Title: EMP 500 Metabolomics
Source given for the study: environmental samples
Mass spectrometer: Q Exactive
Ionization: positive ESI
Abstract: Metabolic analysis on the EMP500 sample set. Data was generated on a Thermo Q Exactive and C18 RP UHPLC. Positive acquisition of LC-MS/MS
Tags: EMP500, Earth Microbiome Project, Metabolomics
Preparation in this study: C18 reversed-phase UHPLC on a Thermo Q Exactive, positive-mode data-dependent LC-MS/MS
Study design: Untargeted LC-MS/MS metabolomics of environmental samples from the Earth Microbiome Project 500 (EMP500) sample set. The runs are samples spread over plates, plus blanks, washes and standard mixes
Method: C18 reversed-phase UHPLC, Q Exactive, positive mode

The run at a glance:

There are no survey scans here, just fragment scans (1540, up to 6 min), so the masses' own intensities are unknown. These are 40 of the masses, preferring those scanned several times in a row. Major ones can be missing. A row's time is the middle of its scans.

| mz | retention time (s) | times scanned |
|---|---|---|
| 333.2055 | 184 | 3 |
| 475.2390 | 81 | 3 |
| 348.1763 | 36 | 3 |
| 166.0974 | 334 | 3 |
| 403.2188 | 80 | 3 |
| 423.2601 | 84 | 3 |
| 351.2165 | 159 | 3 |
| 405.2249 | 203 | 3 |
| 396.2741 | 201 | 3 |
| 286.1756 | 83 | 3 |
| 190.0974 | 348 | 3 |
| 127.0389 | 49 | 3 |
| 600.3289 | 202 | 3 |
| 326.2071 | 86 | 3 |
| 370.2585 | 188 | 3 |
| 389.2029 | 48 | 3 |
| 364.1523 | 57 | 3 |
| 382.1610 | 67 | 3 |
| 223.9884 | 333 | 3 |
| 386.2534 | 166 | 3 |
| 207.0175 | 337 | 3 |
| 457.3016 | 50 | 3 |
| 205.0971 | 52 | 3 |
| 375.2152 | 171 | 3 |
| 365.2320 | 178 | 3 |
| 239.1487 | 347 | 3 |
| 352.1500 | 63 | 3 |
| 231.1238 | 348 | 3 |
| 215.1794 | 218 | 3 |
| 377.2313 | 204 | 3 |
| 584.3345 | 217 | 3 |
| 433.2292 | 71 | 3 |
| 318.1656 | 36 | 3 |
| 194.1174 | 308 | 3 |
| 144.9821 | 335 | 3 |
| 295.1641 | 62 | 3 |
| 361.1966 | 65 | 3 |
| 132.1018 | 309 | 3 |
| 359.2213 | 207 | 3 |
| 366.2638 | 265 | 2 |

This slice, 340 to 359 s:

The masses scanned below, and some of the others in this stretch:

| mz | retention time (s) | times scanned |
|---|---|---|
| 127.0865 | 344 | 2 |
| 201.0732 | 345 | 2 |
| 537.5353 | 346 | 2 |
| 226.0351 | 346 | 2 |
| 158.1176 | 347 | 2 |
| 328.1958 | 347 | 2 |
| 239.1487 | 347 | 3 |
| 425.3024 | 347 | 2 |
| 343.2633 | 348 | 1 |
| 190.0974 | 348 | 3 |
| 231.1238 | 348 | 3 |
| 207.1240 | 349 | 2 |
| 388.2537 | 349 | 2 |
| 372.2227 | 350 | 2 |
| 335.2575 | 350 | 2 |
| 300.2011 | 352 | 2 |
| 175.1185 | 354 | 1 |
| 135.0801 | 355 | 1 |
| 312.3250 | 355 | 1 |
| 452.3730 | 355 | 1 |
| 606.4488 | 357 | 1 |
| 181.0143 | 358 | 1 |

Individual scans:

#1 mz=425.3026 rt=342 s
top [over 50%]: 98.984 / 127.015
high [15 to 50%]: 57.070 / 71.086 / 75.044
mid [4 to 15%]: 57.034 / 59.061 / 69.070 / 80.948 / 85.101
Likely formula C21H45O6P ([M+H]+, ion C21H46O6P+).
Ranked candidates for C21H45O6P [M+H]+: CCCCCCCCCCCCCCCCOCC(O)COP(=O)(O)OCC (in silico): 0.16; other: 0.84
Assigned peaks: 127.015 = C2H8O4P+; 98.984 = H4O4P+; 85.101 = C6H13+; 75.044 = C3H7O2+; 71.086 = C5H11+; 69.070 = C5H9+; 57.070 = C4H9+; 57.034 = C3H5O+

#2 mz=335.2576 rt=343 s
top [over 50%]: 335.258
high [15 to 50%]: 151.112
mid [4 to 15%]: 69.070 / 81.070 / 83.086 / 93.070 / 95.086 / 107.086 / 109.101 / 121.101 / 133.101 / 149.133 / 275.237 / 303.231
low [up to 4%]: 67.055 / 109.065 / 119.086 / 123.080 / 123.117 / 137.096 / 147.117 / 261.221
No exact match. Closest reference: FA 18:3;O ([M+H-H2O]+ 277.2162), shifted by +58.0419 (+C3H6O). Ion formula C21H35O3+. Treat the relationship as a lead only.
Assigned peaks: 335.258 = C21H35O3+ precursor; 151.112 = C10H15O+ (C11H20O2 lost); 149.133 = C11H17+ (C10H18O3 lost); 147.117 = C11H15+ (C10H20O3 lost); 137.096 = C9H13O+ (C12H22O2 lost); 133.101 = C10H13+; 123.117 = C9H15+; 123.080 = C8H11O+; 121.101 = C9H13+; 119.086 = C9H11+; 109.101 = C8H13+; 109.065 = C7H9O+; 107.086 = C8H11+; 95.086 = C7H11+; 93.070 = C7H9+; 83.086 = C6H11+; 81.070 = C6H9+; 69.070 = C5H9+; 67.055 = C5H7+

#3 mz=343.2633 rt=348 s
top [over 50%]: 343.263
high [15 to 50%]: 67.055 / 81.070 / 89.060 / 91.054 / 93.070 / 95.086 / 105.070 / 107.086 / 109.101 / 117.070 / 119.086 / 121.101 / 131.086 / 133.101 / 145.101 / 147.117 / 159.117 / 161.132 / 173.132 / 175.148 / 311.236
Ion formula C23H35O2+; adduct and structure open. Class: Fatty Acyls.
Assigned peaks: 343.263 = C23H35O2+ precursor; 311.236 = C22H31O+ (CH4O lost); 175.148 = C13H19+ (C10H16O2 lost); 173.132 = C13H17+ (C10H18O2 lost); 161.132 = C12H17+ (C11H18O2 lost); 159.117 = C12H15+ (C11H20O2 lost); 147.117 = C11H15+ (C12H20O2 lost); 145.101 = C11H13+ (C12H22O2 lost); 133.101 = C10H13+; 131.086 = C10H11+; 121.101 = C9H13+; 119.086 = C9H11+; 117.070 = C9H9+; 109.101 = C8H13+; 107.086 = C8H11+; 105.070 = C8H9+; 95.086 = C7H11+; 93.070 = C7H9+; 91.054 = C7H7+; 81.070 = C6H9+; 67.055 = C5H7+

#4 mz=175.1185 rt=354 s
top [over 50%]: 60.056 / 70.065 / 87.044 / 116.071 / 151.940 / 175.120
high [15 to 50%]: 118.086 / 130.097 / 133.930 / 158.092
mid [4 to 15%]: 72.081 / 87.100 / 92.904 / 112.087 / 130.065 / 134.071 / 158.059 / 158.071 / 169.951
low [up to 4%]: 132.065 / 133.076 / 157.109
Likely formula C6H14N4O2 ([M+H]+, ion C6H15N4O2+).
Ranked candidates for C6H14N4O2 [M+H]+: Arginine, NC(N)=NCCCC(N)C(=O)O: 0.37; other: 0.63
Assigned peaks: 175.120 = C6H15N4O2+ precursor; 158.092 = C6H12N3O2+ (NH3 lost); 157.109 = C6H13N4O+ (H2O lost); 130.097 = C5H12N3O+ (CH3NO lost); 118.086 = C5H12NO2+ (CH3N3 lost); 116.071 = C5H10NO2+ (CH5N3 lost); 112.087 = C5H10N3+ (CH5NO2 lost); 87.044 = C4H7O2+ (C2H8N4 lost); 72.081 = C4H10N+ (C2H5N3O2 lost); 70.065 = C4H8N+ (C2H7N3O2 lost)

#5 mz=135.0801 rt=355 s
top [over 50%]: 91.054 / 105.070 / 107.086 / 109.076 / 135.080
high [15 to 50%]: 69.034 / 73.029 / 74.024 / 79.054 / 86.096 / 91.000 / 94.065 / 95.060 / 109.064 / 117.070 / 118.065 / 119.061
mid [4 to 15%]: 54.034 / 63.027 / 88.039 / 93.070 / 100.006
Mass differences fit H2O to 117.070, CO to 107.086, CH2O to 105.070, C2H2O to 93.070. Low-mass fragments fit 119.061 C7H7N2+, 117.070 C9H9+, 107.086 C8H11+, 105.070 C8H9+, 95.060 C5H7N2+, 94.065 C6H8N+, 93.070 C7H9+, 91.054 C7H7+, 86.096 C5H12N+, 79.054 C6H7+, 69.034 C4H5O+. No confident formula. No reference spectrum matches.

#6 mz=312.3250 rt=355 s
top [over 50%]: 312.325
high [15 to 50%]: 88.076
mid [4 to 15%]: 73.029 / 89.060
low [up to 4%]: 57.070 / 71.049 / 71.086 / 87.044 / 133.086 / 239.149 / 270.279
Likely formula C20H41NO ([M+H]+, ion C20H42NO+).
Ranked candidates for C20H41NO [M+H]+: N-hexadecylbutanamide, CCCCCCCCCCCCCCCCNC(=O)CCC: 0.35; N-hexadecyl-2-methylpropanamide, CCCCCCCCCCCCCCCCNC(=O)C(C)C: 0.04; other: 0.61
Assigned peaks: 312.325 = C20H42NO+ precursor; 270.279 = C17H36NO+ (C3H6 lost); 88.076 = C4H10NO+; 71.086 = C5H11+; 71.049 = C4H7O+; 57.070 = C4H9+

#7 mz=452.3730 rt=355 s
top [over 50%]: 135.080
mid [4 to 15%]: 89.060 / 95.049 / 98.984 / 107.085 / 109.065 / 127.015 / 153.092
Ion formula probably C27H50NO4+.
Assigned peaks: 153.092 = C9H13O2+; 135.080 = C9H11O+; 109.065 = C7H9O+; 107.085 = C8H11+; 95.049 = C6H7O+

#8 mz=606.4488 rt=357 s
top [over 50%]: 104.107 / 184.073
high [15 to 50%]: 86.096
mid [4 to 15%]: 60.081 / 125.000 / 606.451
[M+H]+ of LPC 24:1, C32H64NO7P (rule-based lipid annotation).
Assigned peaks: 606.451 = C32H65NO7P+ precursor; 184.073 = C5H15NO4P+; 125.000 = C2H6O4P+; 104.107 = C5H14NO+; 86.096 = C5H12N+; 60.081 = C3H10N+

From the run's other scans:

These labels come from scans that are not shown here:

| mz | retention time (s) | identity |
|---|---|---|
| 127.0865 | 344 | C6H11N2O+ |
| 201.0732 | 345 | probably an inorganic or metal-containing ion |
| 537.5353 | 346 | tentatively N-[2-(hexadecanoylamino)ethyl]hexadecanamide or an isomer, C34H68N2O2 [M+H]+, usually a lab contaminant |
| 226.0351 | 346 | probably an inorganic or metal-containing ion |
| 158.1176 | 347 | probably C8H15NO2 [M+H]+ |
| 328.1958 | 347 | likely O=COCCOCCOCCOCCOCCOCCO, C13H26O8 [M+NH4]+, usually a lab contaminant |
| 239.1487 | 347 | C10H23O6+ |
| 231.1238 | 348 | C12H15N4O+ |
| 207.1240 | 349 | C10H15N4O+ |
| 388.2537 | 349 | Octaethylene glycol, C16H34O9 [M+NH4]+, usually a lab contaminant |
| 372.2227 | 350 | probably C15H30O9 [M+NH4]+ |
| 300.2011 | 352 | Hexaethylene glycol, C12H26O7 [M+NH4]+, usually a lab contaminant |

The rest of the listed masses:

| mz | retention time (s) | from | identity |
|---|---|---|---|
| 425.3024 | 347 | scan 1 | probably C21H45O6P [M+H]+ |
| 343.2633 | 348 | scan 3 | C23H35O2+ |
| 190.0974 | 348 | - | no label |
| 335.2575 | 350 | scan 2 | C21H35O3+ |
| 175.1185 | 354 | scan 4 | probably C6H14N4O2 [M+H]+ |
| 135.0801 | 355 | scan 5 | no label |
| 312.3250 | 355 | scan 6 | probably C20H41NO [M+H]+ |
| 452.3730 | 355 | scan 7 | tentatively C27H50NO4+ |
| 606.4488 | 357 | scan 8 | LPC 24:1, C32H64NO7P [M+H]+ |
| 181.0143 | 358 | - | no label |